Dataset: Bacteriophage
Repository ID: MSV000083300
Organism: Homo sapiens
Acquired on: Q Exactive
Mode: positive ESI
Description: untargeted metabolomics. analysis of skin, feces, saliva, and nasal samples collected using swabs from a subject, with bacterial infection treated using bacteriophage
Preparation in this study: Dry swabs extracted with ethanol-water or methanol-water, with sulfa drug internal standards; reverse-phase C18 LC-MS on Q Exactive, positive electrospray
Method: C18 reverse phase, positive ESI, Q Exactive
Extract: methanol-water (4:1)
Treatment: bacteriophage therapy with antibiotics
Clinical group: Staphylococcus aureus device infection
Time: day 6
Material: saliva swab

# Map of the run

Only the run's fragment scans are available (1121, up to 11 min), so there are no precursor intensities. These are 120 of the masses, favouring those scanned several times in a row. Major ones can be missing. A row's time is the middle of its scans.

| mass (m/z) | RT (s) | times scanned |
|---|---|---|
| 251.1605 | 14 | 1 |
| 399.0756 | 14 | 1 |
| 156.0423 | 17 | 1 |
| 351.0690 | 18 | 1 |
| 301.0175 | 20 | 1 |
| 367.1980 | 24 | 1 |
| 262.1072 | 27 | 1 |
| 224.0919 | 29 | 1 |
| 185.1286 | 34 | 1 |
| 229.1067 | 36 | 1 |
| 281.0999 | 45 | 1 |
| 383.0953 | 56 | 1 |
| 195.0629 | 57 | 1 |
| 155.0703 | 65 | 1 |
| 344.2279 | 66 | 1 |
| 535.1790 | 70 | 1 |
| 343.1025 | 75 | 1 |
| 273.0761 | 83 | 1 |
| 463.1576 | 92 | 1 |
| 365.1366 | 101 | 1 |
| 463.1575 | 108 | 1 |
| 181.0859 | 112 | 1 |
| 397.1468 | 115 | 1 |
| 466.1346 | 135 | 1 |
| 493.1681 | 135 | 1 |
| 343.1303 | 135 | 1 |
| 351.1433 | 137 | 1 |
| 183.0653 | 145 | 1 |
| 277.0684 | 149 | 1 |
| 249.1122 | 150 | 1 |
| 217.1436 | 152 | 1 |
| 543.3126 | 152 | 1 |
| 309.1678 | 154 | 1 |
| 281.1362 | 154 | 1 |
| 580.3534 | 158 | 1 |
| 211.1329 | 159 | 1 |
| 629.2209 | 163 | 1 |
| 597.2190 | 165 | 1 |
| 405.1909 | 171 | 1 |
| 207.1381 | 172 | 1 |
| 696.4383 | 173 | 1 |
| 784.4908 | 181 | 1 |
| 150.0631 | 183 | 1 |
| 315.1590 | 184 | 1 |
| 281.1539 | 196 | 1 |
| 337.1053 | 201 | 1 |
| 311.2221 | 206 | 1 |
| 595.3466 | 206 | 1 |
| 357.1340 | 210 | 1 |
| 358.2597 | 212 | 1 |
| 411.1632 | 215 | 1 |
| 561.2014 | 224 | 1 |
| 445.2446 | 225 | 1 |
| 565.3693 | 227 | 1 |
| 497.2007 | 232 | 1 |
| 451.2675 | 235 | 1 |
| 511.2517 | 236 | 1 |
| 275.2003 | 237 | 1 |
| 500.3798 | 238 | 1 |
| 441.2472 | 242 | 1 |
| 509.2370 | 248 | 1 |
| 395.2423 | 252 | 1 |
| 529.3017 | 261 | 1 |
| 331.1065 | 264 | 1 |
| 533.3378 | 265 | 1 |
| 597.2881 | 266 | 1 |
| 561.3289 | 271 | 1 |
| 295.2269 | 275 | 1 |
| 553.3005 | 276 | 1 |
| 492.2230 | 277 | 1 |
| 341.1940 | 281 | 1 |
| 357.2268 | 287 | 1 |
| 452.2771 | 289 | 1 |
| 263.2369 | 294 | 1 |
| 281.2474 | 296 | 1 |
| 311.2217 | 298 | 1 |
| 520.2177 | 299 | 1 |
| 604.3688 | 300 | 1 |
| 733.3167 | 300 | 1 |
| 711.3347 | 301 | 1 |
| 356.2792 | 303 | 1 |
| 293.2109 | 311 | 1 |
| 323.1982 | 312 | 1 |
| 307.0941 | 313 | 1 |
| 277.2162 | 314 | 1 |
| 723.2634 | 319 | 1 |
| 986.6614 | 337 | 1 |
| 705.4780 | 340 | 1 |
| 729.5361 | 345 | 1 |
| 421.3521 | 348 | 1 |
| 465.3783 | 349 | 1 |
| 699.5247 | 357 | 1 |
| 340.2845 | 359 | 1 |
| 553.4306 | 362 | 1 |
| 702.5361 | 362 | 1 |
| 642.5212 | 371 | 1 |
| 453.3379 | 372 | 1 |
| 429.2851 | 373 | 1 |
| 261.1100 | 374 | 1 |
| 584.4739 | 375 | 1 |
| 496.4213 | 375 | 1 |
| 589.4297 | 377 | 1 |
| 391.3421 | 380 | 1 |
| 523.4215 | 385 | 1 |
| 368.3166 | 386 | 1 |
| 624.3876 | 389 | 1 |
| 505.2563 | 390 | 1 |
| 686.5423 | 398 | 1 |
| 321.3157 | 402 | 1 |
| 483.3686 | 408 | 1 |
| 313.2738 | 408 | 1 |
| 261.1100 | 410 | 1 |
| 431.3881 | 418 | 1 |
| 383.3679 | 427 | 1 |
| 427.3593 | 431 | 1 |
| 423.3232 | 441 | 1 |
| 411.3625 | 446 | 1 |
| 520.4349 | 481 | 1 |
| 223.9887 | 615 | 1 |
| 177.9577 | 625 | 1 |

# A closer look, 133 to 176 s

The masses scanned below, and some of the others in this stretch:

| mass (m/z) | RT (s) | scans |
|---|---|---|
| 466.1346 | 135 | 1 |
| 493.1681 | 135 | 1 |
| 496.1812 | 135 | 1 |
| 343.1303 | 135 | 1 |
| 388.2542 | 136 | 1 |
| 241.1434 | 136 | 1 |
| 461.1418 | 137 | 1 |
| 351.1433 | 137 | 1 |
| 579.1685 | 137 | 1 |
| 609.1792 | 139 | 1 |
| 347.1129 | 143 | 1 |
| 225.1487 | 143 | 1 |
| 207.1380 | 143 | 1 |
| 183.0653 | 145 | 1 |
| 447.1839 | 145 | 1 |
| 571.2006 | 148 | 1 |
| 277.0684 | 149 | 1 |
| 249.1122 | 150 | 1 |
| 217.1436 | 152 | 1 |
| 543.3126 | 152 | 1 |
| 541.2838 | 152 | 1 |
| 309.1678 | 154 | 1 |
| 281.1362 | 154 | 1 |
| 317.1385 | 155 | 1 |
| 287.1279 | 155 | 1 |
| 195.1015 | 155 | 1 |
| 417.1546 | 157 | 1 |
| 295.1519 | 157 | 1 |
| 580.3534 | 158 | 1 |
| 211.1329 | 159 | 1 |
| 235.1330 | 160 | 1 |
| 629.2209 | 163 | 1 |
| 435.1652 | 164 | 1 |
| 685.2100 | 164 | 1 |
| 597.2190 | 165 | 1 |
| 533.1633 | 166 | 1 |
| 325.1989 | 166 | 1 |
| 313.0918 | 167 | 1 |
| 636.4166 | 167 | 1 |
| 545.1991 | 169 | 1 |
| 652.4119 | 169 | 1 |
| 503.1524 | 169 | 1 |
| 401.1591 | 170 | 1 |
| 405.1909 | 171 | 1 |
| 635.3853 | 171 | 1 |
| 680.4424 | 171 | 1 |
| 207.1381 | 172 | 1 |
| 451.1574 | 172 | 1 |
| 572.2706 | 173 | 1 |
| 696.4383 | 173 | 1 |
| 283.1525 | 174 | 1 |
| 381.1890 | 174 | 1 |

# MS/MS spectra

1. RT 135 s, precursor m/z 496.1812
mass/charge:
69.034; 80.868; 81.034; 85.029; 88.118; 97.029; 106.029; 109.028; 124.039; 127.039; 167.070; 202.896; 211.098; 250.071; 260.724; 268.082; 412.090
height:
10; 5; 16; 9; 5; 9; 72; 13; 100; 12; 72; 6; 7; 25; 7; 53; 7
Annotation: Composition C23H30NO11+; not identified further. Estimated probability 0.99.
Peak formulas, by exact mass:
69.034 = C4H5O+
81.034 = C5H5O+
85.029 = C4H5O2+
97.029 = C5H5O2+
106.029 = C6H4NO+
109.028 = C6H5O2+
124.039 = C6H6NO2+
127.039 = C6H7O3+
167.070 = C9H11O3+
211.098 = C11H15O4+
250.071 = C12H12NO5+
268.082 = C12H14NO6+

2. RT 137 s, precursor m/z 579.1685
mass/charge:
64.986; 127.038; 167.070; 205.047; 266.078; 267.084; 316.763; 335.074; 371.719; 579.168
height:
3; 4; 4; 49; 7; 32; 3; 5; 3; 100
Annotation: Likely formula C25H32O14 ([M+Na]+, ion C25H32NaO14+). Estimated probability 0.92.
Structure candidates for C25H32O14 [M+Na]+, most likely first:
COc1cc(C(=O)OCC2OC(Oc3c(OC)cc(C(O)C(O)CO)cc3OC)C(O)C(O)C2O)ccc1O (in silico) (0.13)
not listed (0.87)
Peak formulas, by exact mass:
127.038 = C6H7O3+
167.070 = C9H11O3+
205.047 = C9H10NaO4+
266.078 = C13H14O6+•
267.084 = C11H16NaO6+
335.074 = C14H16NaO8+
579.168 = precursor

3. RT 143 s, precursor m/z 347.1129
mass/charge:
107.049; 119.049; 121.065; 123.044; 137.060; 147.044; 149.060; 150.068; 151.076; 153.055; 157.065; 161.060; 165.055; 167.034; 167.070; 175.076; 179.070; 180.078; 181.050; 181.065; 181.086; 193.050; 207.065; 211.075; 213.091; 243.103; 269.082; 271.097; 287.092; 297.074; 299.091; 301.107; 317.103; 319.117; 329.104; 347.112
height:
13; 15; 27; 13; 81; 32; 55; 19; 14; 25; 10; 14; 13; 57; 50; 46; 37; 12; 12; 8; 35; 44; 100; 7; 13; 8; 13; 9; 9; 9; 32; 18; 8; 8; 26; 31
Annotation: Composition C18H19O7+; not identified further. Estimated probability 1.00.
Structure candidates for C18H20O8 [M+H-H2O]+, most likely first:
guaiacylglycerol-beta-vanillic acid ether, COc1cc(C(O)C(CO)Oc2ccc(C(=O)O)cc2OC)ccc1O (0.10)
not listed (0.90)
Peak formulas, by exact mass:
107.049 = C7H7O+
119.049 = C8H7O+
121.065 = C8H9O+
123.044 = C7H7O2+
137.060 = C8H9O2+
147.044 = C9H7O2+
149.060 = C9H9O2+
150.068 = C9H10O2+•
151.076 = C9H11O2+
153.055 = C8H9O3+
157.065 = C11H9O+
161.060 = C10H9O2+
165.055 = C9H9O3+
167.034 = C8H7O4+
167.070 = C9H11O3+
175.076 = C11H11O2+
179.070 = C10H11O3+
180.078 = C10H12O3+•
181.050 = C9H9O4+
181.065 = C13H9O+
181.086 = C10H13O3+
193.050 = C10H9O4+
207.065 = C11H11O4+
211.075 = C14H11O2+
213.091 = C14H13O2+
243.103 = C15H15O3+
271.097 = C16H15O4+ (C2H4O3 lost)
287.092 = C16H15O5+ (C2H4O2 lost)
299.091 = C17H15O5+ (CH4O2 lost)
301.107 = C17H17O5+ (CH2O2 lost)
317.103 = C17H17O6+ (CH2O lost)
319.117 = C17H19O6+ (CO lost)
347.112 = precursor

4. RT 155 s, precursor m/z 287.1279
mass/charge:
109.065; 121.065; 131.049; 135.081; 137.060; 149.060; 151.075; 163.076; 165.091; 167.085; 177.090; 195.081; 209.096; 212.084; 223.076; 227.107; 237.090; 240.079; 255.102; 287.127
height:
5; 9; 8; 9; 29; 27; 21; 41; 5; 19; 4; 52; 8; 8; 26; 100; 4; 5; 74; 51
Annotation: Composition C17H19O4+; not identified further. Estimated probability 1.00.
Peak formulas, by exact mass:
109.065 = C7H9O+
121.065 = C8H9O+
131.049 = C9H7O+
135.081 = C9H11O+
137.060 = C8H9O2+
149.060 = C9H9O2+
151.075 = C9H11O2+
163.076 = C10H11O2+
165.091 = C10H13O2+
167.085 = C13H11+
177.090 = C11H13O2+
195.081 = C14H11O+ (C3H8O3 lost)
209.096 = C15H13O+ (C2H6O3 lost)
223.076 = C15H11O2+
227.107 = C15H15O2+ (C2H4O2 lost)
237.090 = C16H13O2+
255.102 = C16H15O3+ (CH4O lost)
287.127 = precursor

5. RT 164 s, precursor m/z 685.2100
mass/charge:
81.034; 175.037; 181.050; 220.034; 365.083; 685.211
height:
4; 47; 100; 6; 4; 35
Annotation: Likely formula C32H38O15 ([M+Na]+, ion C32H38NaO15+). Estimated probability 0.76.
Peak formulas, by exact mass:
81.034 = C5H5O+
175.037 = C8H8NaO3+
181.050 = C9H9O4+
365.083 = C15H18NaO9+
685.211 = precursor

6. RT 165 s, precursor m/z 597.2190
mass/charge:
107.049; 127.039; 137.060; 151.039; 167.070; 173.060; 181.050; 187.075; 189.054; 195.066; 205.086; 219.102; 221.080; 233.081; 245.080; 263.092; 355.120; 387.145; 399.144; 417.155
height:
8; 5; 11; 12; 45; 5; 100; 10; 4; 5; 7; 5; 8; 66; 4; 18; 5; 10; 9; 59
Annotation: [M+H]+ of C28H36O14; a weak lead is COc1cc(C(=O)C2COC(c3cc(OC)c(OC4OC(CO)C(O)C(O)C4O)c(OC)c3)C2CO)cc(OC)c1O or something close to it. Estimated probability 0.51. Class: Lignan glycosides.
Peak formulas, by exact mass:
107.049 = C7H7O+
127.039 = C6H7O3+
137.060 = C8H9O2+
151.039 = C8H7O3+
167.070 = C9H11O3+
173.060 = C11H9O2+
181.050 = C9H9O4+
187.075 = C12H11O2+
189.054 = C11H9O3+
195.066 = C10H11O4+
205.086 = C12H13O3+
219.102 = C13H15O3+
233.081 = C13H13O4+
245.080 = C14H13O4+
263.092 = C14H15O5+
387.145 = C21H23O7+
399.144 = C22H23O7+
417.155 = C22H25O8+

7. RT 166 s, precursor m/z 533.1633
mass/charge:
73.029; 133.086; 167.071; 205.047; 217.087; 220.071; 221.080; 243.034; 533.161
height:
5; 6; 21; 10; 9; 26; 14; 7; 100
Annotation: Best ion formula, uncertain: C24H30NaO12+. Estimated probability 0.74.
Structure candidates for C24H30O12 [M+Na]+, most likely first:
plumerubroside, COc1cc(OC2OC(CO)C(O)C(O)C2O)c2c(c1)OC(c1cc(OC)c(O)c(OC)c1)C(O)C2 (0.19)
COc1cc(C2Oc3cc(OC4OC(CO)C(O)C(O)C4O)cc(OC)c3CC2O)cc(OC)c1O (0.05)
not listed (0.76)
Peak formulas, by exact mass:
73.029 = C3H5O2+
133.086 = C6H13O3+
167.071 = C9H11O3+
205.047 = C9H10NaO4+
217.087 = C13H13O3+
220.071 = C10H13NaO4+•
221.080 = C10H14NaO4+
243.034 = C6H11O10+
533.161 = precursor

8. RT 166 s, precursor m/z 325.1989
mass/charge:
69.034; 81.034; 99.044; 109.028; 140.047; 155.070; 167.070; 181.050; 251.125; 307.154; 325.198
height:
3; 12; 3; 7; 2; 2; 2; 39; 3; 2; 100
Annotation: Best ion formula, uncertain: C16H30NaO5+. This scan alone may not settle the call.

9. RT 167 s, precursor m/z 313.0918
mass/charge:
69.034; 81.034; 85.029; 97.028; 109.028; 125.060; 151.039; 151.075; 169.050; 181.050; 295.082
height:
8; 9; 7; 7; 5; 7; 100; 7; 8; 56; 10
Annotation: Composition C14H17O8+; not identified further. Estimated probability 0.98.
Peak formulas, by exact mass:
69.034 = C4H5O+
81.034 = C5H5O+
85.029 = C4H5O2+
97.028 = C5H5O2+
109.028 = C6H5O2+
125.060 = C7H9O2+
151.039 = C8H7O3+
151.075 = C9H11O2+
169.050 = C8H9O4+
181.050 = C9H9O4+
295.082 = C14H15O7+ (H2O lost)

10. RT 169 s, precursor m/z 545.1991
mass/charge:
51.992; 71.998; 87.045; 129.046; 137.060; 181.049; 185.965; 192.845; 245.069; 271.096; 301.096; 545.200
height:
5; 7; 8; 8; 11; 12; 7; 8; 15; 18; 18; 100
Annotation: Best ion formula, uncertain: C26H34NaO11+.

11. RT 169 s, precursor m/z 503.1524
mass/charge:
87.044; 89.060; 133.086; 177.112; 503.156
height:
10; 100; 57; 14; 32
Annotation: Best ion formula, uncertain: C23H28NaO11+. This scan alone may not settle the call. Estimated probability 0.81.
Peak formulas, by exact mass:
87.044 = C4H7O2+
89.060 = C4H9O2+
133.086 = C6H13O3+
177.112 = C8H17O4+
503.156 = precursor

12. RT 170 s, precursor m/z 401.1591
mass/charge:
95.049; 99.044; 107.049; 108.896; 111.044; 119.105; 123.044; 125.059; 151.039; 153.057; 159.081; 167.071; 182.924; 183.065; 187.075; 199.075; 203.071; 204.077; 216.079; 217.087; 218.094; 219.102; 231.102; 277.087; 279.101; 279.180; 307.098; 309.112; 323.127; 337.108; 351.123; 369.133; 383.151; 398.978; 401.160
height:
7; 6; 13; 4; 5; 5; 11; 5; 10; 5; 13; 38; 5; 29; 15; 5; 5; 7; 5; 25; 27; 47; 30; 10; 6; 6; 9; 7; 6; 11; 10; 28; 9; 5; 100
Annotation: Composition C22H25O7+; not identified further. Estimated probability 1.00.
Structure candidates for C22H26O8 [M+H-H2O]+, most likely first:
COc1cc2c(c(OC)c1O)C1c3c(cc(OC)c(O)c3OC)OCC(C2)C1CO (0.07)
syringaresinol, COc1cc(C2OCC3C(c4cc(OC)c(O)c(OC)c4)OCC23)cc(OC)c1O (0.05)
not listed (0.88)
Peak formulas, by exact mass:
95.049 = C6H7O+
99.044 = C5H7O2+
107.049 = C7H7O+
111.044 = C6H7O2+
123.044 = C7H7O2+
125.059 = C7H9O2+
151.039 = C8H7O3+
159.081 = C11H11O+
167.071 = C9H11O3+
183.065 = C9H11O4+
187.075 = C12H11O2+
199.075 = C13H11O2+
203.071 = C12H11O3+
204.077 = C12H12O3+•
216.079 = C13H12O3+•
217.087 = C13H13O3+
218.094 = C13H14O3+•
219.102 = C13H15O3+
231.102 = C14H15O3+
279.101 = C18H15O3+
309.112 = C19H17O4+ (C3H8O3 lost)
323.127 = C20H19O4+ (C2H6O3 lost)
337.108 = C20H17O5+
351.123 = C21H19O5+
369.133 = C21H21O6+ (CH4O lost)
401.160 = precursor

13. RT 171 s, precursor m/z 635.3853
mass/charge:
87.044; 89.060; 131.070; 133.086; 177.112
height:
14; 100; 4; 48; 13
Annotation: Likely HO-PEG14-OH, OCCOCCOCCOCCOCCOCCOCCOCCOCCOCCOCCOCCOCCOCCO (C28H58O15, [M+H]+). Estimated probability 0.83.
Structure candidates for C28H58O15 [M+H]+, most likely first:
HO-PEG14-OH, OCCOCCOCCOCCOCCOCCOCCOCCOCCOCCOCCOCCOCCOCCO (0.83)
not listed (0.17)
Peak formulas, by exact mass:
87.044 = C4H7O2+
89.060 = C4H9O2+
131.070 = C6H11O3+
133.086 = C6H13O3+
177.112 = C8H17O4+

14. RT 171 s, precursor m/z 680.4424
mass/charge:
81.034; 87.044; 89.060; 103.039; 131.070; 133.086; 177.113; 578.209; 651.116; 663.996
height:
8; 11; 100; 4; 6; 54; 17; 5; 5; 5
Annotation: Likely formula C30H62O15 ([M+NH4]+, ion C30H66NO15+). Estimated probability 0.86.
Structure candidates for C30H62O15 [M+NH4]+, most likely first:
CCOCCOCCOCCOCCOCCOCCOCCOCCOCCOCCOCCOCCOCCOCCO (0.43)
OCCOCCOCCOCCOCCOCCOCCCCOCCOCCOCCOCCOCCOCCOCCO (0.17)
not listed (0.40)
Peak formulas, by exact mass:
81.034 = C5H5O+
87.044 = C4H7O2+
89.060 = C4H9O2+
103.039 = C4H7O3+
131.070 = C6H11O3+
133.086 = C6H13O3+
177.113 = C8H17O4+

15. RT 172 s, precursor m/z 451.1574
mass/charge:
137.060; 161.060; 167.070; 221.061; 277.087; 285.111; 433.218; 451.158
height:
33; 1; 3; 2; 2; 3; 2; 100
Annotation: Best ion formula, uncertain: C20H28NaO10+. This scan alone may not settle the call. Estimated probability 0.79.
Peak formulas, by exact mass:
137.060 = C8H9O2+
161.060 = C10H9O2+
167.070 = C9H11O3+
277.087 = C18H13O3+
285.111 = C17H17O4+
451.158 = precursor

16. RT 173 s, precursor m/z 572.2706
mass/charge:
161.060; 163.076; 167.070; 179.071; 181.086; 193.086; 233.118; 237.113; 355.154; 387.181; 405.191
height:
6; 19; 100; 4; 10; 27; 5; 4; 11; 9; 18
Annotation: [M+NH4]+ of C27H38O12; a weak lead is Ssioriside, COc1cc(CC(CO)C(COC2OCC(O)C(O)C2O)Cc2cc(OC)c(O)c(OC)c2)cc(OC)c1O or something close to it. Estimated probability 0.69.
Peak formulas, by exact mass:
161.060 = C10H9O2+
163.076 = C10H11O2+
167.070 = C9H11O3+
179.071 = C10H11O3+
181.086 = C10H13O3+
193.086 = C11H13O3+
233.118 = C14H17O3+
237.113 = C13H17O4+
405.191 = C22H29O7+

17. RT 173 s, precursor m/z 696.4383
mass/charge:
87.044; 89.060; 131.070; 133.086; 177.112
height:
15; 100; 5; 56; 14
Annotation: Likely HO-PEG15-OH, OCCOCCOCCOCCOCCOCCOCCOCCOCCOCCOCCOCCOCCOCCOCCO (C30H62O16, [M+NH4]+). Estimated probability 0.89.
Structure candidates for C30H62O16 [M+NH4]+, most likely first:
HO-PEG15-OH, OCCOCCOCCOCCOCCOCCOCCOCCOCCOCCOCCOCCOCCOCCOCCO (0.89)
not listed (0.11)
Peak formulas, by exact mass:
87.044 = C4H7O2+
89.060 = C4H9O2+
131.070 = C6H11O3+
133.086 = C6H13O3+
177.112 = C8H17O4+

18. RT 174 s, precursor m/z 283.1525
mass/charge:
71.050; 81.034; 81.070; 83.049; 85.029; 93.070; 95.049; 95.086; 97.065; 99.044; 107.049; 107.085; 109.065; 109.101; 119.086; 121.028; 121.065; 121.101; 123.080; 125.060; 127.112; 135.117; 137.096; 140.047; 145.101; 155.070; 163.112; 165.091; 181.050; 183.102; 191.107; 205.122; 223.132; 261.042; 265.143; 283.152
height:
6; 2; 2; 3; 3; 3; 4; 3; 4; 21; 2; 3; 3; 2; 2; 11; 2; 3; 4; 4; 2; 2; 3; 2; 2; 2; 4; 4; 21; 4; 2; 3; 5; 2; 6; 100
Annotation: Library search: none. Formula: undetermined. Losses from the precursor: C2H4O2 to 223.132. By mass alone: 165.091 C10H13O2+, 163.112 C11H15O+, 155.070 C8H11O3+, 137.096 C9H13O+, 135.117 C10H15+, 127.112 C8H15O+, 125.060 C7H9O2+, 123.080 C8H11O+, 121.101 C9H13+, 121.065 C8H9O+, 119.086 C9H11+, 109.101 C8H13+, 109.065 C7H9O+, 107.085 C8H11+, 107.049 C7H7O+, 99.044 C5H7O2+, 97.065 C6H9O+, 95.086 C7H11+, 95.049 C6H7O+, 93.070 C7H9+, 85.029 C4H5O2+, 83.049 C5H7O+, 81.070 C6H9+, 81.034 C5H5O+, 71.050 C4H7O+.

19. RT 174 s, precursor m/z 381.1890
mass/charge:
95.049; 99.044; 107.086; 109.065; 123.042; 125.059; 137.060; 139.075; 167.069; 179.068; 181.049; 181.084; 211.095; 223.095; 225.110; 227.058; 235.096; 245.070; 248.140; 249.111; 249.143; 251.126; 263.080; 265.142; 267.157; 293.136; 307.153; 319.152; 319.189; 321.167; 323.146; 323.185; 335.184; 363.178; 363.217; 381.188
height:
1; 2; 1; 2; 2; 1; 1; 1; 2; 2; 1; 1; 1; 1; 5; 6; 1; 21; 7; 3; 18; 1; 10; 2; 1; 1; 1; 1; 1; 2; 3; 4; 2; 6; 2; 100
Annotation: Best ion formula, uncertain: C18H30NaO7+. This scan alone may not settle the call.

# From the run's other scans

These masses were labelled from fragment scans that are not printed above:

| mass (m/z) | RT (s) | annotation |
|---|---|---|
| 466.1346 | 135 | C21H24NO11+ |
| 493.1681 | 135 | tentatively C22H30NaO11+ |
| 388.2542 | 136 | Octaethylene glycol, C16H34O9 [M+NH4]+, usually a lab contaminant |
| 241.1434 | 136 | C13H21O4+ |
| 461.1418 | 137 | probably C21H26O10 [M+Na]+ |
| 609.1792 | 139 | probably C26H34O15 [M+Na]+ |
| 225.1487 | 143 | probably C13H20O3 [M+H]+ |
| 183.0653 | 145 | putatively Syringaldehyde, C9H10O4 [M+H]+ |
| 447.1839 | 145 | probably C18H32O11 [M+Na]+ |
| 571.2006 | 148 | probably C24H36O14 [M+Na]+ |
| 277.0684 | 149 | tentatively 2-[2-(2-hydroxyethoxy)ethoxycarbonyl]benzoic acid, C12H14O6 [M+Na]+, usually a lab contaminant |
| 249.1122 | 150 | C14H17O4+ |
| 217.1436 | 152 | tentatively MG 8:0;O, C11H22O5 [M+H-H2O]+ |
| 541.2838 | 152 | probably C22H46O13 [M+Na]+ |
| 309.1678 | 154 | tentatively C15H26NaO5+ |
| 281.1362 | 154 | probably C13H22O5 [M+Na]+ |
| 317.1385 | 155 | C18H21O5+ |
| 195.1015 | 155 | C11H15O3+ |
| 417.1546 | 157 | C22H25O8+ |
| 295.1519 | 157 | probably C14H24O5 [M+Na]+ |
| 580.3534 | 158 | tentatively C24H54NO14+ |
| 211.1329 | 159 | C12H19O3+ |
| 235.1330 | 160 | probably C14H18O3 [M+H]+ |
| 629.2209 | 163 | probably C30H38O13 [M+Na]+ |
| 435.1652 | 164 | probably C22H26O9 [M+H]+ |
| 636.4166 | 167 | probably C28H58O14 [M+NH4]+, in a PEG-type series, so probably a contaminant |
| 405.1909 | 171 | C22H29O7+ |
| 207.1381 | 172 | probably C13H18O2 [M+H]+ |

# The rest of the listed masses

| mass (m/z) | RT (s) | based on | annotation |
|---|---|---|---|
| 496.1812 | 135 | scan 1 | C23H30NO11+ |
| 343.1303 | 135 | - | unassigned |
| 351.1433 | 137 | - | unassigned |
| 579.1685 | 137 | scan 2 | probably C25H32O14 [M+Na]+ |
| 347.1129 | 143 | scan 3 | C18H19O7+ |
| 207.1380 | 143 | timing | probably [M+H-H2O]+ of the molecule that gives 225.1487 (C13H20O3) |
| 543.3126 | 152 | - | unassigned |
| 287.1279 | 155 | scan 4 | C17H19O4+ |
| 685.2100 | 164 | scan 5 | probably C32H38O15 [M+Na]+ |
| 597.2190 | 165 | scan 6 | tentatively COc1cc(C(=O)C2COC(c3cc(OC)c(OC4OC(CO)C(O)C(O)C4O)c(OC)c3)C2CO)cc(OC)c1O or an isomer, C28H36O14 [M+H]+ |
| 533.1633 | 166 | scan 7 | tentatively C24H30NaO12+ |
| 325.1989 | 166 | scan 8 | tentatively C16H30NaO5+ |
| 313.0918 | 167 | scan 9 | C14H17O8+ |
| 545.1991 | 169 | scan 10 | tentatively C26H34NaO11+ |
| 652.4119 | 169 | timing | probably [M+NH4]+ of the molecule that gives 635.3853 (likely HO-PEG14-OH), usually a lab contaminant |
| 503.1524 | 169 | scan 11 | tentatively C23H28NaO11+ |
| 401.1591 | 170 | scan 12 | C22H25O7+ |
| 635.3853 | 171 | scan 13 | likely HO-PEG14-OH, C28H58O15 [M+H]+, usually a lab contaminant |
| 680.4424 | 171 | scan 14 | probably C30H62O15 [M+NH4]+, in a PEG-type series, so probably a contaminant |
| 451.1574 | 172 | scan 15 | tentatively C20H28NaO10+ |
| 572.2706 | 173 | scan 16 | tentatively Ssioriside or an isomer, C27H38O12 [M+NH4]+ |
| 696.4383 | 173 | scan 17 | likely HO-PEG15-OH, C30H62O16 [M+NH4]+, usually a lab contaminant |
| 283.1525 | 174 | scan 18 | unassigned |
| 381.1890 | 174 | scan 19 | tentatively C18H30NaO7+ |

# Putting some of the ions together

- At 143 s, 2 masses probably come from one molecule, C13H20O3: 225.1487 [M+H]+ and 207.1380 [M+H-H2O]+.
- At 171 s, 2 masses probably come from one molecule, likely HO-PEG14-OH (C28H58O15), usually a lab contaminant: 635.3853 [M+H]+ and 652.4119 [M+NH4]+.